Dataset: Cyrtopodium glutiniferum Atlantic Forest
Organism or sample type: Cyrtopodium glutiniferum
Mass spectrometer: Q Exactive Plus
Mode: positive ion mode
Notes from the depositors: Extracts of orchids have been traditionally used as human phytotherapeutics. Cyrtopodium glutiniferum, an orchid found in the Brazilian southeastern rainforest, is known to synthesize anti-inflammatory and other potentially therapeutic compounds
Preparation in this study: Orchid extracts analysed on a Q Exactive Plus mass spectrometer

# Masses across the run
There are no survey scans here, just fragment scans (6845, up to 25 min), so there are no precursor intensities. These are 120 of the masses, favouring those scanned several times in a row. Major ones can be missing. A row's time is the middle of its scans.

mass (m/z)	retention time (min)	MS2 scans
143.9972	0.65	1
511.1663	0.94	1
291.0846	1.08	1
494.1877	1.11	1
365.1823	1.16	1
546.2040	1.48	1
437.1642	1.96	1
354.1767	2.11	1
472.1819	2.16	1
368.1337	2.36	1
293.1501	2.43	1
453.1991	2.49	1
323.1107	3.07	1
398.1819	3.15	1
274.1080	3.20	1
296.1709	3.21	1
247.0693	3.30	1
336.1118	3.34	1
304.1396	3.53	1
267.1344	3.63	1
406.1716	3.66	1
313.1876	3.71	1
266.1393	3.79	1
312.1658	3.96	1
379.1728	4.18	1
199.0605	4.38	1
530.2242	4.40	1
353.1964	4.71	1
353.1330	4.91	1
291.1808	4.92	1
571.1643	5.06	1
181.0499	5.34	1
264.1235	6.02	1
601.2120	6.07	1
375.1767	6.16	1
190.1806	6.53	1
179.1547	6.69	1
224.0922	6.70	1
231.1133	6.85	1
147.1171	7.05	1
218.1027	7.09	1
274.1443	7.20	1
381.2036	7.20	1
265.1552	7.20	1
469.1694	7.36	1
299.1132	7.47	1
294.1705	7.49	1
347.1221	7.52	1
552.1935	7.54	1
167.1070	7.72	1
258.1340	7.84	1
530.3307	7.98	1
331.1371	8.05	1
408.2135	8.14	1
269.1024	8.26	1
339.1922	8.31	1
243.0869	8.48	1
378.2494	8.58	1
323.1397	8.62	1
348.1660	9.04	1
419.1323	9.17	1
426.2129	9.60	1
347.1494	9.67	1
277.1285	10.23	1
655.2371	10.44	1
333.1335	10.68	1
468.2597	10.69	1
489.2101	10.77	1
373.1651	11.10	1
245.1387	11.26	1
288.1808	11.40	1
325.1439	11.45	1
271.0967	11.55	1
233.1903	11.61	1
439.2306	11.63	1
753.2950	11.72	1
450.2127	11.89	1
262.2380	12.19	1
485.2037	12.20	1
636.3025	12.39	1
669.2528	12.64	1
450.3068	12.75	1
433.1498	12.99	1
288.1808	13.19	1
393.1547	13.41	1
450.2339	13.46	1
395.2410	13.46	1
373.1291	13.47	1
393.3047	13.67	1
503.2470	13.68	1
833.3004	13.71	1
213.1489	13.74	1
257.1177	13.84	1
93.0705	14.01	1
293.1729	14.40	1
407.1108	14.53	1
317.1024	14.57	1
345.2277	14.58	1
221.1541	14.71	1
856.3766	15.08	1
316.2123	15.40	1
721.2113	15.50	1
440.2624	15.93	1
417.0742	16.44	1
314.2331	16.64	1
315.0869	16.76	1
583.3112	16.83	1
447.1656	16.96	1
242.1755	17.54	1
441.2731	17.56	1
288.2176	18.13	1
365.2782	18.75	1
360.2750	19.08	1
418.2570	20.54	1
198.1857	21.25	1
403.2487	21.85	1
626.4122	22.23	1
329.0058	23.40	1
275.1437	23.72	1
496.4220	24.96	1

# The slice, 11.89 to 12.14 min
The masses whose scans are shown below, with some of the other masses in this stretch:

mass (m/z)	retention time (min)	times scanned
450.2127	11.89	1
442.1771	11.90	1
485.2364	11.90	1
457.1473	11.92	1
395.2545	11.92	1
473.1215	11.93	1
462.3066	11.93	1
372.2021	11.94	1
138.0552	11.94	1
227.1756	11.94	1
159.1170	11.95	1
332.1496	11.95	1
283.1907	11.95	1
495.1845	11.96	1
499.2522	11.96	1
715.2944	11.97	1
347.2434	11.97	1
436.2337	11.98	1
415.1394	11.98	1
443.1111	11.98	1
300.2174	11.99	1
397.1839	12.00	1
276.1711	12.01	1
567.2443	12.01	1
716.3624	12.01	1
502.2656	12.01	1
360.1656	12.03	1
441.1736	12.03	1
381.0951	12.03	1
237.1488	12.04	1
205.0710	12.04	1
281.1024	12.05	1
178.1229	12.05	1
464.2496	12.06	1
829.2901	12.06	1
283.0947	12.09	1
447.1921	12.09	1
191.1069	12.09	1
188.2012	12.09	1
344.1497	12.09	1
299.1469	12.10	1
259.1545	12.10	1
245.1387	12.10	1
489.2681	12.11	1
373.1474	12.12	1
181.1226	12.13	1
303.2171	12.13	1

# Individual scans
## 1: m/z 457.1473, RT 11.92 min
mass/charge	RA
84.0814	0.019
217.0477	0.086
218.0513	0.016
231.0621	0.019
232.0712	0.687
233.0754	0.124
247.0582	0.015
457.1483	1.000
C22H26NaO9+; most likely C22H26O9 as [M+Na]+. No structure assigned. Confidence 0.85.
Peaks:
  457.1483: C22H26NaO9+ precursor
  232.0712: C11H13NaO4+•
  217.0477: C10H10NaO4+

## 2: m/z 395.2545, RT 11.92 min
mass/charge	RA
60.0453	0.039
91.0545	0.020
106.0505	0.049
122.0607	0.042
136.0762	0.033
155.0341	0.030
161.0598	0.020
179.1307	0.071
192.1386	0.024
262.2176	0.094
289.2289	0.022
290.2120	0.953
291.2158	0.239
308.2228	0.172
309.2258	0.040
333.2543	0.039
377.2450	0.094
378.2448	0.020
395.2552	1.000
C21H35N2O5+; most likely C21H34N2O5 as [M+H]+. No structure assigned. Confidence 0.73.
Peaks:
  395.2552: C21H35N2O5+ precursor
  377.2450: C21H33N2O4+ (loss of H2O)
  308.2228: C18H30NO3+ (loss of C3H5NO2)
  290.2120: C18H28NO2+
  262.2176: C17H28NO+
  122.0607: C7H8NO+
  106.0505: C3H8NO3+
  60.0453: C2H6NO+

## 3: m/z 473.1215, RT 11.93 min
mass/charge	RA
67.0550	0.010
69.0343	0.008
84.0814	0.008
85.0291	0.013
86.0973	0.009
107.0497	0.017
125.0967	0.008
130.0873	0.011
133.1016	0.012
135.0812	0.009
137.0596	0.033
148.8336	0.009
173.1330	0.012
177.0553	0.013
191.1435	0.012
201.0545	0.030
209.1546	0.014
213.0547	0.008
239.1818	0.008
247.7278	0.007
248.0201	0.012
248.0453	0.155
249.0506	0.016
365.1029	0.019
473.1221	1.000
Elutes with scan 1, and the two masses fit one molecule, C22H26O9, as [M+Na]+ there and [M+K]+ here. Going by this scan only: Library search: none. Formula: undetermined. Low-mass fragments fit 173.1330 C13H17+, 135.0812 C9H11O+, 133.1016 C10H13+, 130.0873 C6H12NO2+, 125.0967 C8H13O+, 107.0497 C7H7O+, 86.0973 C5H12N+, 85.0291 C4H5O2+, 69.0343 C4H5O+, 67.0550 C5H7+.

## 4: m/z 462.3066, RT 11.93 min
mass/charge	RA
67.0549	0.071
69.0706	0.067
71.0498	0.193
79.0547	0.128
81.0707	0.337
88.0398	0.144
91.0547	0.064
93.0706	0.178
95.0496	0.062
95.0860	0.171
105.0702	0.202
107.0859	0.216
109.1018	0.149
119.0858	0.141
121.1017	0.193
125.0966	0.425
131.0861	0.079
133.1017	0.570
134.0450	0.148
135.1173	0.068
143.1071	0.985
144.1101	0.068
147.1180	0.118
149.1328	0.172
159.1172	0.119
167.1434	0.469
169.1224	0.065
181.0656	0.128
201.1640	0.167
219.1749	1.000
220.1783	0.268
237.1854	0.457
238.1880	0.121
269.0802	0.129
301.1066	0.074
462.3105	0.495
Ion formula probably C23H44NO8+. This spectrum alone may not be enough to confirm it. Confidence 0.63.
Peaks:
  462.3105: C23H44NO8+ precursor
  237.1854: C15H25O2+
  219.1749: C15H23O+
  201.1640: C15H21+
  181.0656: C13H9O+
  169.1224: C10H17O2+
  167.1434: C11H19O+
  159.1172: C12H15+
  149.1328: C11H17+
  147.1180: C11H15+
  143.1071: C8H15O2+
  135.1173: C10H15+
  133.1017: C10H13+
  131.0861: C10H11+
  125.0966: C8H13O+
  121.1017: C9H13+
  119.0858: C9H11+
  109.1018: C8H13+
  107.0859: C8H11+
  105.0702: C8H9+
  95.0860: C7H11+
  95.0496: C6H7O+
  93.0706: C7H9+
  91.0547: C7H7+
  81.0707: C6H9+
  79.0547: C6H7+
  71.0498: C4H7O+
  69.0706: C5H9+
  67.0549: C5H7+

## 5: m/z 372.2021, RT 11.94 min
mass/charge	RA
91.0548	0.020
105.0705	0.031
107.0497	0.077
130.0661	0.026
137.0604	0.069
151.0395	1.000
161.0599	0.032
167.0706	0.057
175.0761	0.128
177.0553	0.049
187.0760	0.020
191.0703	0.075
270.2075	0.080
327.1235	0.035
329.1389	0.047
Ion formula probably C18H30NO7+. Confidence 0.82.
Peaks:
  270.2075: C15H28NO3+
  191.0703: C11H11O3+
  177.0553: C10H9O3+
  175.0761: C11H11O2+
  167.0706: C9H11O3+
  151.0395: C8H7O3+
  137.0604: C8H9O2+
  107.0497: C7H7O+

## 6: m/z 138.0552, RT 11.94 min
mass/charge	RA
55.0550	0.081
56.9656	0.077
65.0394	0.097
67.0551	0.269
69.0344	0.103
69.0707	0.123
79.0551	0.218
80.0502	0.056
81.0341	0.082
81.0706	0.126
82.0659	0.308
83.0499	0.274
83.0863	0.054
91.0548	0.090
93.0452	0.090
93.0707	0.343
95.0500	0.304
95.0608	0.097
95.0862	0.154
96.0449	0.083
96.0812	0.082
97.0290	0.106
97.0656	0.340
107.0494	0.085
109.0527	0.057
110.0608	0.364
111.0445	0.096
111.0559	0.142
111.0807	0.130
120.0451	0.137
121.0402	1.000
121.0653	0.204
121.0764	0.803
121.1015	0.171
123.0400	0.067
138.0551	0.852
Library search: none. Formula: undetermined. Neutral losses: H2O to 120.0451, CO to 110.0608, HNCO to 95.0500. Low-mass fragments fit 111.0445 C6H7O2+, 110.0608 C6H8NO+, 107.0494 C7H7O+, 97.0290 C5H5O2+, 96.0449 C5H6NO+, 95.0500 C6H7O+, 93.0452 C5H5N2+, 91.0548 C7H7+, 83.0499 C5H7O+, 82.0659 C5H8N+, 81.0341 C5H5O+, 80.0502 C5H6N+, 79.0551 C6H7+, 69.0707 C5H9+, 67.0551 C5H7+, 65.0394 C5H5+, 55.0550 C4H7+.

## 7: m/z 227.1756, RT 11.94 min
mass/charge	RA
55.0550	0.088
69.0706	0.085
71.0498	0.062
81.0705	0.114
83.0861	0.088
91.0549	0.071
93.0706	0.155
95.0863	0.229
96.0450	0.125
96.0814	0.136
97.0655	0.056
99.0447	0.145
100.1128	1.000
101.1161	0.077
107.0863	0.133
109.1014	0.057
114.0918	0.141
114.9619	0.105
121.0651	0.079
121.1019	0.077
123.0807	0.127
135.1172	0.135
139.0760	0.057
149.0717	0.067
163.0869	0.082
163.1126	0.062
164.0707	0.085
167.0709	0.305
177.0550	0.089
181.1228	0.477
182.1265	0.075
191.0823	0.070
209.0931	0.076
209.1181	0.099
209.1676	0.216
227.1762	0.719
Ion formula probably C12H23N2O2+. Confidence 0.80.
Peaks:
  227.1762: C12H23N2O2+ precursor
  181.1228: C11H17O2+ (loss of CH6N2)
  163.1126: C11H15O+
  139.0760: C8H11O2+ (loss of C4H12N2)
  135.1172: C10H15+ (loss of C2H8N2O2)
  123.0807: C8H11O+
  121.1019: C9H13+
  121.0651: C8H9O+
  114.0918: C6H12NO+
  109.1014: C8H13+
  107.0863: C8H11+
  100.1128: C6H14N+
  99.0447: C5H7O2+
  97.0655: C6H9O+
  96.0814: C6H10N+
  96.0450: C5H6NO+
  95.0863: C7H11+
  93.0706: C7H9+
  91.0549: C7H7+
  83.0861: C6H11+
  81.0705: C6H9+
  71.0498: C4H7O+
  69.0706: C5H9+
  55.0550: C4H7+
Structure candidates for C12H22N2O2 [M+H]+, most likely first:
  1,8-diazacyclotetradeca-7,14-diene-7,14-diol, OC1=NCCCCCC(O)=NCCCCC1: 0.14
  none of these: 0.86

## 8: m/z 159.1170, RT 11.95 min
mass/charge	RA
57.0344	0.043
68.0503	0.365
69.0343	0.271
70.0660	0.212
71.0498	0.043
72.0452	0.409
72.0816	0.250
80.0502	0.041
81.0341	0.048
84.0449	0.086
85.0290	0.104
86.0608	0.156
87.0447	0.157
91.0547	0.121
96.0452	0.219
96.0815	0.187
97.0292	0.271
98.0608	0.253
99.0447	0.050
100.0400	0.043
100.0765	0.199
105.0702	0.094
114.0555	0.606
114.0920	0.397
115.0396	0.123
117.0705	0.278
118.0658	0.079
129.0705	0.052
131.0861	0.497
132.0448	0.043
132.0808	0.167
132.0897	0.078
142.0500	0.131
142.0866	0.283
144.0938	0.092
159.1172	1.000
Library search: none. Formula: undetermined. Neutral losses: C2H4 to 131.0861, C3H6 to 117.0705, C5H8 to 91.0547. Low-mass fragments fit 131.0861 C10H11+, 129.0705 C10H9+, 117.0705 C9H9+, 105.0702 C8H9+, 91.0547 C7H7+.

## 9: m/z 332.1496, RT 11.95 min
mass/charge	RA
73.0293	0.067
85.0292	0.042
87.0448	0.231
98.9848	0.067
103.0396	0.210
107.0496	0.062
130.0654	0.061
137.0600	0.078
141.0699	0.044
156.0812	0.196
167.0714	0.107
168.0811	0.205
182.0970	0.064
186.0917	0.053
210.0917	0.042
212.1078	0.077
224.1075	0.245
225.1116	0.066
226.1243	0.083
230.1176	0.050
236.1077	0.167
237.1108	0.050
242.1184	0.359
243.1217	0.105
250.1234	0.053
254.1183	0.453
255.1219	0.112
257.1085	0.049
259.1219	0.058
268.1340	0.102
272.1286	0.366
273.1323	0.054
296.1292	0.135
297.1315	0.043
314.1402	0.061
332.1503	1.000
C18H22NO5+; most likely C18H21NO5 as [M+H]+. No structure assigned. Confidence 0.90.
Peaks:
  332.1503: C18H22NO5+ precursor
  314.1402: C18H20NO4+ (loss of H2O)
  296.1292: C18H18NO3+ (loss of 2 H2O)
  272.1286: C16H18NO3+ (loss of C2H4O2)
  268.1340: C17H18NO2+ (loss of CH2O2 + H2O)
  259.1219: C15H17NO3+•
  254.1183: C16H16NO2+ (loss of C2H6O3)
  250.1234: C17H16NO+
  242.1184: C15H16NO2+ (loss of C3H6O3)
  236.1077: C16H14NO+
  226.1243: C15H16NO+
  224.1075: C15H14NO+
  212.1078: C14H14NO+
  210.0917: C14H12NO+
  186.0917: C12H12NO+
  182.0970: C13H12N+
  168.0811: C12H10N+
  167.0714: C9H11O3+
  156.0812: C11H10N+
  141.0699: C11H9+
  137.0600: C8H9O2+
  130.0654: C9H8N+
  107.0496: C7H7O+
  103.0396: C4H7O3+
  87.0448: C4H7O2+
  85.0292: C4H5O2+
  73.0293: C3H5O2+

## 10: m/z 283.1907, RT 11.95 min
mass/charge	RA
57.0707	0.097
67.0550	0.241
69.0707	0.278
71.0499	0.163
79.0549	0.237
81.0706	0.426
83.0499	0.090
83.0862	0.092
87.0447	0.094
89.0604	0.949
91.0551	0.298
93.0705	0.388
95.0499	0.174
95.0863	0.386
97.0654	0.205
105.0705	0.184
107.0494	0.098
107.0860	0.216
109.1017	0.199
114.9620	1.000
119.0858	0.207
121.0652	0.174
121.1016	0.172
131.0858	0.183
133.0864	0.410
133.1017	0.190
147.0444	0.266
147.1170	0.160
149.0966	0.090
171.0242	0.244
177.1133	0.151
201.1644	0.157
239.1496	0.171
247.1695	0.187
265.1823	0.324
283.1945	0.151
C16H27O4+; most likely C16H26O4 as [M+H]+. No structure assigned. Confidence 0.88.
Peaks:
  283.1945: C16H27O4+ precursor
  201.1644: C15H21+
  149.0966: C10H13O+
  147.1170: C11H15+
  147.0444: C9H7O2+
  133.1017: C10H13+
  131.0858: C10H11+
  121.1016: C9H13+
  121.0652: C8H9O+
  119.0858: C9H11+
  109.1017: C8H13+
  107.0860: C8H11+
  107.0494: C7H7O+
  105.0705: C8H9+
  97.0654: C6H9O+
  95.0863: C7H11+
  95.0499: C6H7O+
  93.0705: C7H9+
  91.0551: C7H7+
  87.0447: C4H7O2+
  83.0862: C6H11+
  83.0499: C5H7O+
  81.0706: C6H9+
  79.0549: C6H7+
  71.0499: C4H7O+
  69.0707: C5H9+
  67.0550: C5H7+
  57.0707: C4H9+

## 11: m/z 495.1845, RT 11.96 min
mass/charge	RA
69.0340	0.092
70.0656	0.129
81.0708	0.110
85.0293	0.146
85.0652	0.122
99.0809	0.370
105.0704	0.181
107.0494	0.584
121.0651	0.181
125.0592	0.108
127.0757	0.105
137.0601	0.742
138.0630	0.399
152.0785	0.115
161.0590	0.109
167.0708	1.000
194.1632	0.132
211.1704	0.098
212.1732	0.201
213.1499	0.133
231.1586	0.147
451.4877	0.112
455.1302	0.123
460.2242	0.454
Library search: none. Formula: undetermined. Low-mass fragments fit 127.0757 C7H11O2+, 121.0651 C8H9O+, 107.0494 C7H7O+, 105.0704 C8H9+, 99.0809 C6H11O+, 85.0652 C5H9O+, 85.0293 C4H5O2+, 81.0708 C6H9+, 70.0656 C4H8N+, 69.0340 C4H5O+.

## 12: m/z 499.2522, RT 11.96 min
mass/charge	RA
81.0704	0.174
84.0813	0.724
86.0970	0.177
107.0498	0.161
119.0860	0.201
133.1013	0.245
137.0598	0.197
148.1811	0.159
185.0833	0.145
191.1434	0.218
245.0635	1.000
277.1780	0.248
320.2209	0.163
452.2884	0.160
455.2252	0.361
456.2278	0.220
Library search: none. Formula: undetermined. Low-mass fragments fit 119.0860 C9H11+, 107.0498 C7H7O+, 86.0970 C5H12N+, 84.0813 C5H10N+, 81.0704 C6H9+.

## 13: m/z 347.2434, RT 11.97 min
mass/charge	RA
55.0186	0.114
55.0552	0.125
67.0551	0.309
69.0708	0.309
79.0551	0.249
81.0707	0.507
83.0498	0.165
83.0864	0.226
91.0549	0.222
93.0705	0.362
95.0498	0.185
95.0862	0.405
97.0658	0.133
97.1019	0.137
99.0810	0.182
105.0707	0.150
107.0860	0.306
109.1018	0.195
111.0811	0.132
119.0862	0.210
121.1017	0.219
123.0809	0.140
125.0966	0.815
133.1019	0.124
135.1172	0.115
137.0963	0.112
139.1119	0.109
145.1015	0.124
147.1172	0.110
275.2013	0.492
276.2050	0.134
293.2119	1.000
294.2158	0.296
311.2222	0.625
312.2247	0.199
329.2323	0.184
C18H35O6+; most likely C18H34O6 as [M+H]+. No structure assigned. Confidence 0.90.
Peaks:
  293.2119: C18H29O3+ (loss of 3 H2O)
  275.2013: C18H27O2+
  147.1172: C11H15+
  145.1015: C11H13+
  139.1119: C9H15O+
  137.0963: C9H13O+
  135.1172: C10H15+
  133.1019: C10H13+
  125.0966: C8H13O+
  123.0809: C8H11O+
  121.1017: C9H13+
  119.0862: C9H11+
  111.0811: C7H11O+
  109.1018: C8H13+
  107.0860: C8H11+
  105.0707: C8H9+
  99.0810: C6H11O+
  97.1019: C7H13+
  97.0658: C6H9O+
  95.0862: C7H11+
  95.0498: C6H7O+
  93.0705: C7H9+
  91.0549: C7H7+
  83.0864: C6H11+
  83.0498: C5H7O+
  81.0707: C6H9+
  79.0551: C6H7+
  69.0708: C5H9+
  67.0551: C5H7+
  55.0552: C4H7+
  55.0186: C3H3O+

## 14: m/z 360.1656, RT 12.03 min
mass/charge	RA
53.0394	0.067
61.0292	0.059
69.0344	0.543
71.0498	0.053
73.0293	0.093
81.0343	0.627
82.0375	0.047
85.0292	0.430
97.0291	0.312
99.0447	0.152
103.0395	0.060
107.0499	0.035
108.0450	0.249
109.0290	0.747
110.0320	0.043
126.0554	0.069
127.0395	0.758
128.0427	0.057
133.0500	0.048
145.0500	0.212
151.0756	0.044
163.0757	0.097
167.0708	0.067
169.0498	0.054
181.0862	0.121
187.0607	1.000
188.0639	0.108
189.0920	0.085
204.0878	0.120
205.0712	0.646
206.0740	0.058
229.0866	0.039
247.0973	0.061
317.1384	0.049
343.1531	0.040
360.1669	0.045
Ion formula C16H26NO8+; adduct and structure open. Confidence 1.00.
Peaks:
  360.1669: C16H26NO8+ precursor
  247.0973: C14H15O4+
  205.0712: C8H13O6+
  204.0878: C8H14NO5+
  189.0920: C12H13O2+
  187.0607: C8H11O5+
  181.0862: C10H13O3+
  169.0498: C8H9O4+
  167.0708: C9H11O3+
  163.0757: C10H11O2+
  151.0756: C9H11O2+
  145.0500: C6H9O4+
  133.0500: C5H9O4+
  127.0395: C6H7O3+
  109.0290: C6H5O2+
  103.0395: C4H7O3+
  99.0447: C5H7O2+
  97.0291: C5H5O2+
  85.0292: C4H5O2+
  81.0343: C5H5O+
  73.0293: C3H5O2+
  71.0498: C4H7O+
  69.0344: C4H5O+
  61.0292: C2H5O2+
  53.0394: C4H5+

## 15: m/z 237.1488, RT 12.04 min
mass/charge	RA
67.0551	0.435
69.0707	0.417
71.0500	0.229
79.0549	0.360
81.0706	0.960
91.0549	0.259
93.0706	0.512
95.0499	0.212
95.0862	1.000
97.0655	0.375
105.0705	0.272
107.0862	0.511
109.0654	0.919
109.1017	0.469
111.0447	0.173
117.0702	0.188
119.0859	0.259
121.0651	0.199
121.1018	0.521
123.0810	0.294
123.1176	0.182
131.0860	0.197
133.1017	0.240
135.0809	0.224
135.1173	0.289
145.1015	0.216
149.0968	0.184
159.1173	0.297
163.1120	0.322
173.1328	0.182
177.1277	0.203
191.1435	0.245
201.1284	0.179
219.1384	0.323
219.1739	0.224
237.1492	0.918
Ion formula C14H21O3+; adduct and structure open. Confidence 1.00.
Peaks:
  237.1492: C14H21O3+ precursor
  219.1384: C14H19O2+ (loss of H2O)
  201.1284: C14H17O+ (loss of 2 H2O)
  191.1435: C13H19O+ (loss of CH2O2)
  177.1277: C12H17O+ (loss of C2H4O2)
  173.1328: C13H17+ (loss of CH2O2 + H2O)
  163.1120: C11H15O+ (loss of C3H6O2)
  159.1173: C12H15+ (loss of C2H6O3)
  149.0968: C10H13O+ (loss of C4H8O2)
  145.1015: C11H13+ (loss of C3H8O3)
  135.1173: C10H15+
  135.0809: C9H11O+
  133.1017: C10H13+
  131.0860: C10H11+
  123.1176: C9H15+
  123.0810: C8H11O+
  121.1018: C9H13+
  121.0651: C8H9O+
  119.0859: C9H11+
  117.0702: C9H9+
  111.0447: C6H7O2+
  109.1017: C8H13+
  109.0654: C7H9O+
  107.0862: C8H11+
  105.0705: C8H9+
  97.0655: C6H9O+
  95.0862: C7H11+
  95.0499: C6H7O+
  93.0706: C7H9+
  91.0549: C7H7+
  81.0706: C6H9+
  79.0549: C6H7+
  71.0500: C4H7O+
  69.0707: C5H9+
  67.0551: C5H7+

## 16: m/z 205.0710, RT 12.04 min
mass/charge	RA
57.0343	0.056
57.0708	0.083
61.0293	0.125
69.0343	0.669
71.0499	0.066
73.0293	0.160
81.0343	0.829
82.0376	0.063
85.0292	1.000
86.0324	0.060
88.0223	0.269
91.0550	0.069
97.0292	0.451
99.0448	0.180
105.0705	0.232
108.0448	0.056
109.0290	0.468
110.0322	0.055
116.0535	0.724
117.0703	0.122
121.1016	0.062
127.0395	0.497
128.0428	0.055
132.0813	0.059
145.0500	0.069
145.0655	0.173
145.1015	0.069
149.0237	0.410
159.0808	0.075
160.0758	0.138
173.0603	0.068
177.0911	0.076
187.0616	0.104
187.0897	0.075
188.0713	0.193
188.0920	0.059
Ion formula C8H13O6+; adduct and structure open. Confidence 0.99.
Peaks:
  187.0616: C8H11O5+ (loss of H2O)
  145.0500: C6H9O4+ (loss of C2H4O2)
  127.0395: C6H7O3+ (loss of C2H6O3)
  109.0290: C6H5O2+
  99.0448: C5H7O2+
  97.0292: C5H5O2+
  91.0550: C7H7+
  85.0292: C4H5O2+
  81.0343: C5H5O+
  73.0293: C3H5O2+
  71.0499: C4H7O+
  69.0343: C4H5O+
  61.0293: C2H5O2+
  57.0708: C4H9+
  57.0343: C3H5O+

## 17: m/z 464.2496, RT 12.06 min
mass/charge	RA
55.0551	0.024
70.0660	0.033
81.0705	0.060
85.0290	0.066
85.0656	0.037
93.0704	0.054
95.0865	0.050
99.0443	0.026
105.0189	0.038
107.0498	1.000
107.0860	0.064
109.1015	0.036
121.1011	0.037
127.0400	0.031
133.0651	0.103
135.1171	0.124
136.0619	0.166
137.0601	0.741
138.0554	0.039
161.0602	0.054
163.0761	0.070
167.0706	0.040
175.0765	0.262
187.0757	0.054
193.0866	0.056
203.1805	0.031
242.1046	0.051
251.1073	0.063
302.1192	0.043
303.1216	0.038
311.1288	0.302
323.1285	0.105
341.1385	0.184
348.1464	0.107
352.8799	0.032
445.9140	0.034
Ion formula probably C21H38NO10+. This spectrum alone may not be enough to confirm it. Confidence 0.69.
Peaks:
  348.1464: C18H22NO6+
  251.1073: C17H15O2+
  193.0866: C11H13O3+
  187.0757: C12H11O2+
  175.0765: C11H11O2+
  163.0761: C10H11O2+
  161.0602: C10H9O2+
  137.0601: C8H9O2+
  135.1171: C10H15+
  133.0651: C9H9O+
  107.0860: C8H11+
  107.0498: C7H7O+
  95.0865: C7H11+
  93.0704: C7H9+
  85.0290: C4H5O2+
  81.0705: C6H9+

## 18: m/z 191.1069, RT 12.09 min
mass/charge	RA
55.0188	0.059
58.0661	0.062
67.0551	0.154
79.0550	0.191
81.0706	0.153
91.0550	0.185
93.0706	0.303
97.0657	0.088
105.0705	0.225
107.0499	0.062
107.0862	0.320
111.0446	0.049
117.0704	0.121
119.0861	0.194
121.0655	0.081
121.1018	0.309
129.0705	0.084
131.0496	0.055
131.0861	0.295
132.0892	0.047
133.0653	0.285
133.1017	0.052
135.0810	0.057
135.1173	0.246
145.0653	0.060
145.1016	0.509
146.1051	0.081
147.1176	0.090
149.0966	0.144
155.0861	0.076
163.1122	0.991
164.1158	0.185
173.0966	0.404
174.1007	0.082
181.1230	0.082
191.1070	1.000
Ion formula C12H15O2+; adduct and structure open. Confidence 1.00.
Peaks:
  191.1070: C12H15O2+ precursor
  173.0966: C12H13O+ (loss of H2O)
  163.1122: C11H15O+ (loss of CO)
  155.0861: C12H11+ (loss of 2 H2O)
  149.0966: C10H13O+ (loss of C2H2O)
  147.1176: C11H15+ (loss of CO2)
  145.1016: C11H13+ (loss of CH2O2)
  145.0653: C10H9O+ (loss of C2H6O)
  135.1173: C10H15+ (loss of C2O2)
  135.0810: C9H11O+ (loss of C3H4O)
  133.1017: C10H13+ (loss of C2H2O2)
  133.0653: C9H9O+ (loss of C3H6O)
  131.0861: C10H11+ (loss of C2H4O2)
  131.0496: C9H7O+ (loss of C3H8O)
  129.0705: C10H9+ (loss of C2H6O2)
  121.1018: C9H13+ (loss of C3H2O2)
  121.0655: C8H9O+ (loss of C4H6O)
  119.0861: C9H11+ (loss of C3H4O2)
  117.0704: C9H9+ (loss of C3H6O2)
  111.0446: C6H7O2+ (loss of C6H8)
  107.0862: C8H11+ (loss of C4H4O2)
  107.0499: C7H7O+ (loss of C5H8O)
  105.0705: C8H9+ (loss of C4H6O2)
  97.0657: C6H9O+ (loss of C6H6O)
  93.0706: C7H9+ (loss of C5H6O2)
  91.0550: C7H7+
  81.0706: C6H9+
  79.0550: C6H7+
  67.0551: C5H7+
  55.0188: C3H3O+

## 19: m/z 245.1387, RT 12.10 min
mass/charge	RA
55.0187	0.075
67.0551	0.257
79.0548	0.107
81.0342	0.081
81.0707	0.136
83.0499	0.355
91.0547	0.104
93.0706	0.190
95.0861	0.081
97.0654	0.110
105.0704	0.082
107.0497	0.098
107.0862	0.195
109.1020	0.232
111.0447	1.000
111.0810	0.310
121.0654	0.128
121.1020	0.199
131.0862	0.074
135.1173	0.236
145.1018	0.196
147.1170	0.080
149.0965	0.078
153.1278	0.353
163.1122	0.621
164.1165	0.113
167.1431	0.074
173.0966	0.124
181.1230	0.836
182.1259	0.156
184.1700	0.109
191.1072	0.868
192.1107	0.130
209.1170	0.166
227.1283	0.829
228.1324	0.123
C12H21O5+; most likely C12H20O5 as [M+H]+. No structure assigned. Confidence 0.98.
Peaks:
  227.1283: C12H19O4+ (loss of H2O)
  191.1072: C12H15O2+ (loss of 3 H2O)
  181.1230: C11H17O2+ (loss of CH2O2 + H2O)
  173.0966: C12H13O+
  167.1431: C11H19O+ (loss of CH2O4)
  163.1122: C11H15O+
  153.1278: C10H17O+ (loss of C2H4O4)
  149.0965: C10H13O+
  147.1170: C11H15+
  145.1018: C11H13+
  135.1173: C10H15+
  131.0862: C10H11+
  121.1020: C9H13+
  121.0654: C8H9O+
  111.0810: C7H11O+
  111.0447: C6H7O2+
  109.1020: C8H13+
  107.0862: C8H11+
  107.0497: C7H7O+
  105.0704: C8H9+
  97.0654: C6H9O+
  95.0861: C7H11+
  93.0706: C7H9+
  91.0547: C7H7+
  83.0499: C5H7O+
  81.0707: C6H9+
  81.0342: C5H5O+
  79.0548: C6H7+
  67.0551: C5H7+
  55.0187: C3H3O+
Structure candidates for C12H20O5 [M+H]+, most likely first:
  4-Oxododecanedioic acid, O=C(O)CCCCCCCC(=O)CCC(=O)O: 0.18
  none of these: 0.82

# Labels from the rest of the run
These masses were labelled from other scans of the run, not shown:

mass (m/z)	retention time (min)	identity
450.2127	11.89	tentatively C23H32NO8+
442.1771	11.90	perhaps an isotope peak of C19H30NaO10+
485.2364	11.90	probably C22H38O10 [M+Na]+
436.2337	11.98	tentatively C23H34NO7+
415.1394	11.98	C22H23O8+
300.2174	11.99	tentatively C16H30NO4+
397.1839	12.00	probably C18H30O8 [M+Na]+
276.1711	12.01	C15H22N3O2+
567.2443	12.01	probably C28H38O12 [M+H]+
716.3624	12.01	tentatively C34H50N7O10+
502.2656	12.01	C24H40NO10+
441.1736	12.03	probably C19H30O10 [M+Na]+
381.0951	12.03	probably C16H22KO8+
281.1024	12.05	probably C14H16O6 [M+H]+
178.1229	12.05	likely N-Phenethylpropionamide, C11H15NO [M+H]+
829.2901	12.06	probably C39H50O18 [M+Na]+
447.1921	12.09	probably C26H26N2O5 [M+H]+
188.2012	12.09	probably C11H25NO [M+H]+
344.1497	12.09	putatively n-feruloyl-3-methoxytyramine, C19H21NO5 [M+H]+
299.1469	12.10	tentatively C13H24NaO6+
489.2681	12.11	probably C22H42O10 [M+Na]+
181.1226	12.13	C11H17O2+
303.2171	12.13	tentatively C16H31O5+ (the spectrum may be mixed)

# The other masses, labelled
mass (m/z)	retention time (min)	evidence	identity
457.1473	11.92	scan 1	probably C22H26O9 [M+Na]+
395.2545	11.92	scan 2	probably C21H34N2O5 [M+H]+
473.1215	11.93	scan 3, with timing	probably [M+K]+ of the molecule that gives 457.1473 (C22H26O9)
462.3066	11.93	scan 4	tentatively C23H44NO8+
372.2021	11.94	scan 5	tentatively C18H30NO7+
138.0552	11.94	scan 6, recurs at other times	not assigned (perhaps background, or a peak's tail)
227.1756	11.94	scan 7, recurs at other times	tentatively C12H23N2O2+ (perhaps background, or a peak's tail)
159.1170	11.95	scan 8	not assigned
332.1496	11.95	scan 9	probably C18H21NO5 [M+H]+
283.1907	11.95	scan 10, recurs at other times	probably C16H26O4 [M+H]+ (perhaps background, or a peak's tail)
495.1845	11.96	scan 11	not assigned
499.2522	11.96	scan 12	not assigned
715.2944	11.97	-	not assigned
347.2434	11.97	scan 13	probably C18H34O6 [M+H]+
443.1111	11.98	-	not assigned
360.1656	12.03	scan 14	C16H26NO8+
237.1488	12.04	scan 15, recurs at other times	C14H21O3+ (perhaps background, or a peak's tail)
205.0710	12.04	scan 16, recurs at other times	C8H13O6+ (perhaps background, or a peak's tail)
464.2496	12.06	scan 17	tentatively C21H38NO10+
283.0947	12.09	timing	probably [M+K]+ of the molecule that gives 245.1387 (C12H20O5)
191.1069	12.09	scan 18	C12H15O2+
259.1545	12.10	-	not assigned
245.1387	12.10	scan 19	probably C12H20O5 [M+H]+
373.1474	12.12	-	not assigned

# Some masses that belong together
- At 11.92 min, 2 masses probably come from one molecule, C22H26O9: 457.1473 [M+Na]+ and 473.1215 [M+K]+.
- At 12.10 min, 2 masses probably come from one molecule, C12H20O5: 245.1387 [M+H]+ and 283.0947 [M+K]+.